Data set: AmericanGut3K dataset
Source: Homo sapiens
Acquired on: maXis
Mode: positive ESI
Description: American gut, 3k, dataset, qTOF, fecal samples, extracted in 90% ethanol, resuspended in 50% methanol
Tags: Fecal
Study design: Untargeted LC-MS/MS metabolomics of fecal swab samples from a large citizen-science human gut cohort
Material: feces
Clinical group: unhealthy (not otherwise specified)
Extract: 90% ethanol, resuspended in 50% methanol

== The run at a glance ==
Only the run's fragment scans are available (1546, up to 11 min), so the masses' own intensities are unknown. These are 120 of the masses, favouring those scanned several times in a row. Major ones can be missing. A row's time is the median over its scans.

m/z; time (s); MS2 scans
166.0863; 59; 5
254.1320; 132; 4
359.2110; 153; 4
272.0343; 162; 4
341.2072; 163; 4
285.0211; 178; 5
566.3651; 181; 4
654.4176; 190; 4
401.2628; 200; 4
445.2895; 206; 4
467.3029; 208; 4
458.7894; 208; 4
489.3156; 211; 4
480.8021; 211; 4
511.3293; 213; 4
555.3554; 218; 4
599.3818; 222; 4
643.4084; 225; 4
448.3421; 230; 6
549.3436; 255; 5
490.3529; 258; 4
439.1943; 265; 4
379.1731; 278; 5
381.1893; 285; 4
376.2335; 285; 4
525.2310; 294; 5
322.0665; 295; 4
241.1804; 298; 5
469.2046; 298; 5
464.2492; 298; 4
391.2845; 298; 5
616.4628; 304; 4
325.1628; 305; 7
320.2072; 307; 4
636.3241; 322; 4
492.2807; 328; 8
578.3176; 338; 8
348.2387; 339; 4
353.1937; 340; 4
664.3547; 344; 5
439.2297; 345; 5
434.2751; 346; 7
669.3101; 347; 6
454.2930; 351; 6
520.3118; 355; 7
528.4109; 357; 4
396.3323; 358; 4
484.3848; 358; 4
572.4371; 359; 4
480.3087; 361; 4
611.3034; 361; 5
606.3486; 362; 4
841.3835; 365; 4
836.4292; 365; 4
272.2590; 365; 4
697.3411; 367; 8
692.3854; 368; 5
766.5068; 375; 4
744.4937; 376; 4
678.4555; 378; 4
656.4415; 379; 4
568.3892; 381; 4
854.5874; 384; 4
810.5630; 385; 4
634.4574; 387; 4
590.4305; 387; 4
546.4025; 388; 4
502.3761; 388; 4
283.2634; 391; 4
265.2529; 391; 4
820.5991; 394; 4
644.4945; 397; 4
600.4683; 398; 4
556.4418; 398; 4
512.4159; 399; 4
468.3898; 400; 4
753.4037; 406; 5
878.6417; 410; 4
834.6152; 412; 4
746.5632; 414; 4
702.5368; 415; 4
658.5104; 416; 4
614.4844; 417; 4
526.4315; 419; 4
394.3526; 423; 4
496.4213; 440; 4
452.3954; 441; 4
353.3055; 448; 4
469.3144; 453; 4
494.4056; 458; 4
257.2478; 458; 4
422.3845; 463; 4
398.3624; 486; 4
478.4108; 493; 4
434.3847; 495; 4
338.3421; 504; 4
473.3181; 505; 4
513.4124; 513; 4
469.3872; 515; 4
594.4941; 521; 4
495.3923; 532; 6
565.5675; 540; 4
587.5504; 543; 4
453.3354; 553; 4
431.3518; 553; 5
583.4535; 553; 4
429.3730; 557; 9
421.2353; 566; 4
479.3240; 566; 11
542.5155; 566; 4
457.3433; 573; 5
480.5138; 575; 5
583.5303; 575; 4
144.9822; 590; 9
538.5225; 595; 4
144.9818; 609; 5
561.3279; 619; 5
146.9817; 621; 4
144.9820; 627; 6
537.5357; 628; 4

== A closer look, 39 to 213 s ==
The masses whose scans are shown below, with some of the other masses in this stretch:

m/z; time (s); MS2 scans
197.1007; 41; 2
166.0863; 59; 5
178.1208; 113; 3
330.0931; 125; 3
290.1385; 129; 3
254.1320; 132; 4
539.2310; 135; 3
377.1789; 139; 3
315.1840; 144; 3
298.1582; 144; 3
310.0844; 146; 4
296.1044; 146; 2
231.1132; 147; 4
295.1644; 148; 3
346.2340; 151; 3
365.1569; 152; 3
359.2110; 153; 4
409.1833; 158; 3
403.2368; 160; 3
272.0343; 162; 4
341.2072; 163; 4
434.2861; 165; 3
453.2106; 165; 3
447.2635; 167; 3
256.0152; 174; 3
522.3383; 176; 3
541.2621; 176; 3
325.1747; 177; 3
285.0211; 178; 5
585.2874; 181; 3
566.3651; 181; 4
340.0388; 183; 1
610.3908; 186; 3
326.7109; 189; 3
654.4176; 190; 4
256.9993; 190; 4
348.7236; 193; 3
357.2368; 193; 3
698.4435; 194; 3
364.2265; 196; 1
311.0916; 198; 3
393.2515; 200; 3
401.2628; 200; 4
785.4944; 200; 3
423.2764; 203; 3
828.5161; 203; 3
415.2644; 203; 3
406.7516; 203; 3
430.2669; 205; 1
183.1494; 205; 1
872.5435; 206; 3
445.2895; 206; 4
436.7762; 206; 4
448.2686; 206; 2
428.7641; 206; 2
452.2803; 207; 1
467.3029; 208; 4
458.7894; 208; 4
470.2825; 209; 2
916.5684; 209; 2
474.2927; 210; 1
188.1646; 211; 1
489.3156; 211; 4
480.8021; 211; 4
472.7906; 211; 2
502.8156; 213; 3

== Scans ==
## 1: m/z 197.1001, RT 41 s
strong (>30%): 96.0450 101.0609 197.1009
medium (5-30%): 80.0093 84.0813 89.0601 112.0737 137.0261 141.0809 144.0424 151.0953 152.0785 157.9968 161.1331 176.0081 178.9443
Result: Mass differences fit CH3NO to 152.0785, CH2O2 to 151.0953.

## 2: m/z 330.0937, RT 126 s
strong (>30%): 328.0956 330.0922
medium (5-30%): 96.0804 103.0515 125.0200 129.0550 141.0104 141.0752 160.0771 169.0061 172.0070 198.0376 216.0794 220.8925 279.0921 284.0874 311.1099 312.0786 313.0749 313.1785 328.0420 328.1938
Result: Low-mass fragments fit 129.0550 C6H9O3+, 96.0804 C6H10N+.

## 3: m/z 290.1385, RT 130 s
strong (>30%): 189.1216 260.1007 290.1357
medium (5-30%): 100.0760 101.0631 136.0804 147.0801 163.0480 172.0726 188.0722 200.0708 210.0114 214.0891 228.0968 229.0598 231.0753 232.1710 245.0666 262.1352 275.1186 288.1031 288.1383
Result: Tentative composition C16H20NO4+.

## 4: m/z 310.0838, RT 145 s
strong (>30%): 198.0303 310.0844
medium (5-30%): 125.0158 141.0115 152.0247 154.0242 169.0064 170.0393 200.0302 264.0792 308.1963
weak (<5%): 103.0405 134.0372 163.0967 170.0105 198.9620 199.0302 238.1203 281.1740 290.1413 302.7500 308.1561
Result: Likely formula C15H16ClNO4 ([M+H]+, ion C15H17ClNO4+). Class: Carboxylic acids and derivatives.
Peaks:
  310.0844 C15H17ClNO4+ precursor
  264.0792 C14H15ClNO2+ (CH2O2 lost)
  199.0302 C13H8Cl+
  198.0303 C9H9ClNO2+
  134.0372 C5H9ClNO+
  125.0158 C7H6Cl+
Chance of each structure for C15H16ClNO4 [M+H]+:
  O=C(O)CC1=CCCN(C(C(=O)O)c2ccccc2Cl)C1 (in silico) (12%)
  O=C(O)CC1=CCN(C(C(=O)O)c2ccccc2Cl)CC1 (in silico) (3%)
  something else (85%)

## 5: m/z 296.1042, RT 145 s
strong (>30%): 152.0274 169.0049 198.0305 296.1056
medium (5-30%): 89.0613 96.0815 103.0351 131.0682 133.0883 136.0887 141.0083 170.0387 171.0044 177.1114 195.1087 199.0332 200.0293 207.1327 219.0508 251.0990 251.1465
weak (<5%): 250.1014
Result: Tentative composition C15H19ClNO3+.

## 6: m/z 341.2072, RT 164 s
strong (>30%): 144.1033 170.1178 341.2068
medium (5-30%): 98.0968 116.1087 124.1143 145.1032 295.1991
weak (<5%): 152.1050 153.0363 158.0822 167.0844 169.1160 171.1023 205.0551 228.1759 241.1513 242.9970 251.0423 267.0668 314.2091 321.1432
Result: Low-mass fragments fit 170.1178 C9H16NO2+, 98.0968 C6H12N+.

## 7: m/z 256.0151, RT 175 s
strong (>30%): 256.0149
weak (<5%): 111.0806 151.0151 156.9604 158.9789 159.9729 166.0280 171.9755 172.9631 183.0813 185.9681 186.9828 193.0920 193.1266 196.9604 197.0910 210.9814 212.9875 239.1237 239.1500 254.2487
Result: The ion is C9H8Cl2N5+.

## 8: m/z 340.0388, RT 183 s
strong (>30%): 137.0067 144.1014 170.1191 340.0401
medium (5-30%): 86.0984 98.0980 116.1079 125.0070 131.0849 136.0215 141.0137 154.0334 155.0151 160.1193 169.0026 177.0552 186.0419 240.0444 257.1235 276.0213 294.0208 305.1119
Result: Mass differences fit CH2O2 + H2O to 276.0213. Low-mass fragments fit 131.0849 C10H11+.

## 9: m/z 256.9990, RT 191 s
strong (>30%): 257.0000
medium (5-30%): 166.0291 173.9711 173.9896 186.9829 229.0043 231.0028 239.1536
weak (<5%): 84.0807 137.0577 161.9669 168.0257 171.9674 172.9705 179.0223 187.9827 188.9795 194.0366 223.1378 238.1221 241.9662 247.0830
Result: [M+H]+ of C9H6Cl2N4O; best candidate, uncertain: 3-amino-6-(2,3-dichlorophenyl)-4H-1,2,4-triazin-5-one, Nc1nnc(-c2cccc(Cl)c2Cl)c(=O)[nH]1. Class: Benzene and substituted derivatives.
Peaks:
  257.0000 C9H7Cl2N4O+ precursor
  229.0043 C8H7Cl2N4+ (CO lost)
  186.9829 C7H5Cl2N2+ (C2H2N2O lost)
  166.0291 C8H7ClN2+•
  137.0577 C6H7N3O+•
Chance of each structure for C9H6Cl2N4O [M+H]+:
  3-amino-6-(2,3-dichlorophenyl)-4H-1,2,4-triazin-5-one, Nc1nnc(-c2cccc(Cl)c2Cl)c(=O)[nH]1 (69%)
  something else (31%)

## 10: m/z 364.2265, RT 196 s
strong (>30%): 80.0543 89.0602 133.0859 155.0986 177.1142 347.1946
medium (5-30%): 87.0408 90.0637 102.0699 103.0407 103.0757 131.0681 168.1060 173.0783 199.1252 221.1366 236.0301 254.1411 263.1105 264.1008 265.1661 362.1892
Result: Tentative composition C24H30NO2+. Some main peaks are unassigned, so the spectrum may be mixed.

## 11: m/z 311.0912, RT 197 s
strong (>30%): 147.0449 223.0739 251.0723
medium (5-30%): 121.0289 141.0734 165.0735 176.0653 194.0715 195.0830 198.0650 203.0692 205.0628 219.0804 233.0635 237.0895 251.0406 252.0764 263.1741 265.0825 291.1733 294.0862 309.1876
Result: Tentative composition C18H15O5+. A better scan would help confirm this.
Peaks:
  237.0895 C16H13O2+ (C2H2O3 lost)
  223.0739 C15H11O2+ (C3H4O3 lost)
  219.0804 C16H11O+ (C2H4O4 lost)
  203.0692 C12H11O3+
  194.0715 C14H10O+•
  121.0289 C7H5O2+

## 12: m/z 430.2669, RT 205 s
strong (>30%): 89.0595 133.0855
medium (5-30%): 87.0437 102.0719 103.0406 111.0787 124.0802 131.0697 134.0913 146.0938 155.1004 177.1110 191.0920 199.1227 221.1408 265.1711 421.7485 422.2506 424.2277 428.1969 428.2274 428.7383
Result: Tentative composition C18H40NO10+.
Peaks:
  221.1408 C13H19NO2+•
  191.0920 C8H15O5+
  131.0697 C6H11O3+
  89.0595 C4H9O2+
  87.0437 C4H7O2+
Chance of each structure for C18H36O10 [M+NH4]+:
  COC(=O)CCOCCOCCOCCOCCOCCOCCOCCO (13%)
  OCCOCCOCCOC=COCCOCCOCCOCCOCCO (4%)
  something else (83%)

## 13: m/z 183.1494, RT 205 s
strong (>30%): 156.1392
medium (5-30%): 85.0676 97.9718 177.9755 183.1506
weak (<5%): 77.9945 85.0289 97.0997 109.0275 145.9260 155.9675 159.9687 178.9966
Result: The ion is C10H19N2O+. A better scan would help confirm this.

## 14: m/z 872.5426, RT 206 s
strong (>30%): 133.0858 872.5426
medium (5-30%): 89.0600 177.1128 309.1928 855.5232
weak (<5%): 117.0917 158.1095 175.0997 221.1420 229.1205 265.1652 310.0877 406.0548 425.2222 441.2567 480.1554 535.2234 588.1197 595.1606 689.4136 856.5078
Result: [M+NH4]+ of C38H78O20, probably OCCOCCOCCOCCOCCOCCOCCOCCOCCOCCOCCOCCOCCOCCOCCOCCOCCOCCOCCO. Class: Organooxygen compounds.
Peaks:
  872.5426 C38H82NO20+ precursor
  856.5078 C37H78NO20+ (CH4 lost)
  441.2567 C34H33+
  309.1928 C17H27NO4+•
  265.1652 C12H25O6+
  229.1205 C15H17O2+
  117.0917 C6H13O2+
  89.0600 C4H9O2+
Chance of each structure for C38H78O20 [M+NH4]+:
  OCCOCCOCCOCCOCCOCCOCCOCCOCCOCCOCCOCCOCCOCCOCCOCCOCCOCCOCCO (72%)
  something else (28%)

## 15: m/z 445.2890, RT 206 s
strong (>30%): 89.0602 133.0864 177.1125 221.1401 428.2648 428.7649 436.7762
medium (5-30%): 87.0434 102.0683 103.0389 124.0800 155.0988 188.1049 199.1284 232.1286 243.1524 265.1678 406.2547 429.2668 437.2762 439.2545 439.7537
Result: Formula candidates: C22H41N2O7+, score 0.50. If C22H41N2O7+: assigned product ions: 428.2648 C22H38NO7+, 103.0389 C4H7O3+, 89.0602 C4H9O2+, 87.0434 C4H7O2+.

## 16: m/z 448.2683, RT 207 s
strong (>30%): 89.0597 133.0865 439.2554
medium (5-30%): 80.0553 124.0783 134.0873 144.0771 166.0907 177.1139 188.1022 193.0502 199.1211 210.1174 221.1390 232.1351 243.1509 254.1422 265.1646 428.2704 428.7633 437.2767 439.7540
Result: Low-mass fragments fit 89.0597 C4H9O2+.

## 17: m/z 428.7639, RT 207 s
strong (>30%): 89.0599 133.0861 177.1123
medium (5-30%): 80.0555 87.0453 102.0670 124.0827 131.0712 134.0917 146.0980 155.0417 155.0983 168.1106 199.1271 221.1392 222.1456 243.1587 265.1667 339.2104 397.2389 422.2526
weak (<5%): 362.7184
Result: Low-mass fragments fit 89.0599 C4H9O2+.

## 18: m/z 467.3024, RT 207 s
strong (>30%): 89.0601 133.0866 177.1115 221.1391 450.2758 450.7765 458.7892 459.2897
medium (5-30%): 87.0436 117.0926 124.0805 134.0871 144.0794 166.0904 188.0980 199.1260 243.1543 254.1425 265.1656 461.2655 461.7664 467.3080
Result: Tentative composition C26H43O7+. A better scan would help confirm this.

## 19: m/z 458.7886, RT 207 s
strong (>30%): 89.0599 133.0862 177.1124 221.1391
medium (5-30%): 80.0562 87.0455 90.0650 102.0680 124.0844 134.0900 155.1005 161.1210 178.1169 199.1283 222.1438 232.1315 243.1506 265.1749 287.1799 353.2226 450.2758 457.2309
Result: Low-mass fragments fit 89.0599 C4H9O2+.

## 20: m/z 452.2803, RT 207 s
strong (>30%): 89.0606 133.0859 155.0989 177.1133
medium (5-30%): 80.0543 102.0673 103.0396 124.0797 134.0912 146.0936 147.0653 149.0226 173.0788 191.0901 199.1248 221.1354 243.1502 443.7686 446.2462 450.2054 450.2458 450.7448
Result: Low-mass fragments fit 103.0396 C4H7O3+, 89.0606 C4H9O2+.

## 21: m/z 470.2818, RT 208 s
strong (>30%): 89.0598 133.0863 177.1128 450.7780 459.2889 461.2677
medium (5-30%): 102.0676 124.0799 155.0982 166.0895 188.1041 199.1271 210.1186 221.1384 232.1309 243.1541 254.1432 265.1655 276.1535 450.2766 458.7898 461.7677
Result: Mass differences fit HF to 450.2766. Low-mass fragments fit 89.0598 C4H9O2+.

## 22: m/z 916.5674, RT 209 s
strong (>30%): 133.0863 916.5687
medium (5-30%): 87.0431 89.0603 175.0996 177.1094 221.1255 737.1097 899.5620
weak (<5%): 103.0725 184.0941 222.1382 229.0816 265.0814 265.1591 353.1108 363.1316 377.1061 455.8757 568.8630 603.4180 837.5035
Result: [M+NH4]+ of C40H82O21, probably OCCOCCOCCOCCOCCOCCOCCOCCOCCOCCOCCOCCOCCOCCOCCOCCOCCOCCOCCOCCO.
Peaks:
  916.5687 C40H86NO21+ precursor
  837.5035 C38H77O19+
  377.1061 C15H21O11+
  265.1591 C19H21O+
  175.0996 C11H13NO+•
  89.0603 C4H9O2+
  87.0431 C4H7O2+
Chance of each structure for C40H82O21 [M+NH4]+:
  OCCOCCOCCOCCOCCOCCOCCOCCOCCOCCOCCOCCOCCOCCOCCOCCOCCOCCOCCOCCO (72%)
  something else (28%)

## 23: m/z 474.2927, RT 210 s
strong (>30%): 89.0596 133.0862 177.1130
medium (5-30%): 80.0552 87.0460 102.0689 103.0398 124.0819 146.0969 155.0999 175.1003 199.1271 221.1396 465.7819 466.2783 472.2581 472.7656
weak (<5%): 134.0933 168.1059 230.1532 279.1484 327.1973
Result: Tentative composition C20H44NO11+.
Peaks:
  230.1532 C15H20NO+
  221.1396 C13H19NO2+•
  89.0596 C4H9O2+

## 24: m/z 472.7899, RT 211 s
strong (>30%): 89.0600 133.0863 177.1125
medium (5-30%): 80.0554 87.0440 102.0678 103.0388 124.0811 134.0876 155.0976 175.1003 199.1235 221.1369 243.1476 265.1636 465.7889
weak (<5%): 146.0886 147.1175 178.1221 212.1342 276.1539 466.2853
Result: Low-mass fragments fit 103.0388 C4H7O3+, 89.0600 C4H9O2+, 87.0440 C4H7O2+.

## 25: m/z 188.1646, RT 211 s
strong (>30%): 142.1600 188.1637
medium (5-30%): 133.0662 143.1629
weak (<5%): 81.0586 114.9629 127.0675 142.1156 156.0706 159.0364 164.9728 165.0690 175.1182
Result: The ion is C10H22NO2+. A better scan would help confirm this.

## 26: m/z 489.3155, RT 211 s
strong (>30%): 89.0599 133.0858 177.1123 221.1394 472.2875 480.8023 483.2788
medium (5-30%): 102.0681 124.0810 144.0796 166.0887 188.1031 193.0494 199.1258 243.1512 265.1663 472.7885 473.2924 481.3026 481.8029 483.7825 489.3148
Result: Mass differences fit NH3 to 472.2875. Low-mass fragments fit 89.0599 C4H9O2+.

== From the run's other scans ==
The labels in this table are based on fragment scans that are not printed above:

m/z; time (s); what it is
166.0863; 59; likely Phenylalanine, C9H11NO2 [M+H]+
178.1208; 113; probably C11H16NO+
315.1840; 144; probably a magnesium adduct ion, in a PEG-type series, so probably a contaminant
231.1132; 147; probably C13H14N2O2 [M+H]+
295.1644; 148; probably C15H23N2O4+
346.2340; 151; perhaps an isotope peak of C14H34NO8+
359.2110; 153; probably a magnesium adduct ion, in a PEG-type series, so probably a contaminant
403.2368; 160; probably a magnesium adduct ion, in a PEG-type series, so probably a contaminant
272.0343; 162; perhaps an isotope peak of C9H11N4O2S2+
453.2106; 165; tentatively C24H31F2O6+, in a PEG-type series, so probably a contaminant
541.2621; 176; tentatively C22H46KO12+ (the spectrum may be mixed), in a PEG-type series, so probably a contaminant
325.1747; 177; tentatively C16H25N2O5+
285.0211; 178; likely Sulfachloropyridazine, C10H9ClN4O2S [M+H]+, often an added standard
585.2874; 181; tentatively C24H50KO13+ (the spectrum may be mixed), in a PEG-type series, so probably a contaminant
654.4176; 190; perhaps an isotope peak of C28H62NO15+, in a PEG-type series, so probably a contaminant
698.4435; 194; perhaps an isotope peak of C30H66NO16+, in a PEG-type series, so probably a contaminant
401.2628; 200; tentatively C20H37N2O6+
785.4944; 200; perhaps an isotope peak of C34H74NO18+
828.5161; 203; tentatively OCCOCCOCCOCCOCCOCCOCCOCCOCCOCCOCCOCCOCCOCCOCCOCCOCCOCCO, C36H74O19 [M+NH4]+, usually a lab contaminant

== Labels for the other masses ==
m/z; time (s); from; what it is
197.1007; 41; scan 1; unknown
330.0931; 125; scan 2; unknown
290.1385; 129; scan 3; tentatively C16H20NO4+
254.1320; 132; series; likely a PEG-type polymer or detergent, one of a series 44.026 Da apart in neutral mass
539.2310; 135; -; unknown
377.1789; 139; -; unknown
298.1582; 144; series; likely a PEG-type polymer or detergent, one of a series 44.026 Da apart in neutral mass
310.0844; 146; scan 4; probably C15H16ClNO4 [M+H]+
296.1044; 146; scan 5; tentatively C15H19ClNO3+
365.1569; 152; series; likely a PEG-type polymer or detergent, one of a series 44.026 Da apart in neutral mass
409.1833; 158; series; likely a PEG-type polymer or detergent, one of a series 44.026 Da apart in neutral mass
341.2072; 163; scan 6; unknown
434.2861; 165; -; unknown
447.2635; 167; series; likely a PEG-type polymer or detergent, one of a series 44.026 Da apart in neutral mass
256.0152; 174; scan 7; probably C9H8Cl2N5+
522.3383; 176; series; likely a PEG-type polymer or detergent, one of a series 44.026 Da apart in neutral mass
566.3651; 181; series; likely a PEG-type polymer or detergent, one of a series 44.026 Da apart in neutral mass
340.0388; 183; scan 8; unknown
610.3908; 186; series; likely a PEG-type polymer or detergent, one of a series 44.026 Da apart in neutral mass
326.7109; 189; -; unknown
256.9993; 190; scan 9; tentatively 3-amino-6-(2,3-dichlorophenyl)-4H-1,2,4-triazin-5-one, C9H6Cl2N4O [M+H]+
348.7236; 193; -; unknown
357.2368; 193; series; likely a PEG-type polymer or detergent, one of a series 44.026 Da apart in neutral mass
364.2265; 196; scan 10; tentatively C24H30NO2+ (the spectrum may be mixed), in a PEG-type series, so probably a contaminant
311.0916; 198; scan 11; tentatively C18H15O5+
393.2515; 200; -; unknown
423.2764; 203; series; likely a PEG-type polymer or detergent, one of a series 44.026 Da apart in neutral mass
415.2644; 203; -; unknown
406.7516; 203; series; likely a PEG-type polymer or detergent, one of a series 44.026 Da apart in neutral mass
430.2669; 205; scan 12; tentatively C18H40NO10+, in a PEG-type series, so probably a contaminant
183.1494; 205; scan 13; probably C10H19N2O+
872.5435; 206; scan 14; likely OCCOCCOCCOCCOCCOCCOCCOCCOCCOCCOCCOCCOCCOCCOCCOCCOCCOCCOCCO, C38H78O20 [M+NH4]+, usually a lab contaminant
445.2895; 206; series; likely a PEG-type polymer or detergent, one of a series 44.026 Da apart in neutral mass
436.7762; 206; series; likely a PEG-type polymer or detergent, one of a series 44.026 Da apart in neutral mass
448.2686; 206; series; likely a PEG-type polymer or detergent, one of a series 44.026 Da apart in neutral mass
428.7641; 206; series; likely a PEG-type polymer or detergent, one of a series 44.026 Da apart in neutral mass
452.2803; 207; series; likely a PEG-type polymer or detergent, one of a series 44.026 Da apart in neutral mass
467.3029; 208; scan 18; tentatively C26H43O7+, in a PEG-type series, so probably a contaminant
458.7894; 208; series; likely a PEG-type polymer or detergent, one of a series 44.026 Da apart in neutral mass
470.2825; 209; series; likely a PEG-type polymer or detergent, one of a series 44.026 Da apart in neutral mass
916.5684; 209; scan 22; likely OCCOCCOCCOCCOCCOCCOCCOCCOCCOCCOCCOCCOCCOCCOCCOCCOCCOCCOCCOCCO, C40H82O21 [M+NH4]+, usually a lab contaminant
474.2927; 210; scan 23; tentatively C20H44NO11+, in a PEG-type series, so probably a contaminant
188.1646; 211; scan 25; probably C10H22NO2+
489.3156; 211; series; likely a PEG-type polymer or detergent, one of a series 44.026 Da apart in neutral mass
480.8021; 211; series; likely a PEG-type polymer or detergent, one of a series 44.026 Da apart in neutral mass
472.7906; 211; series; likely a PEG-type polymer or detergent, one of a series 44.026 Da apart in neutral mass
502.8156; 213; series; likely a PEG-type polymer or detergent, one of a series 44.026 Da apart in neutral mass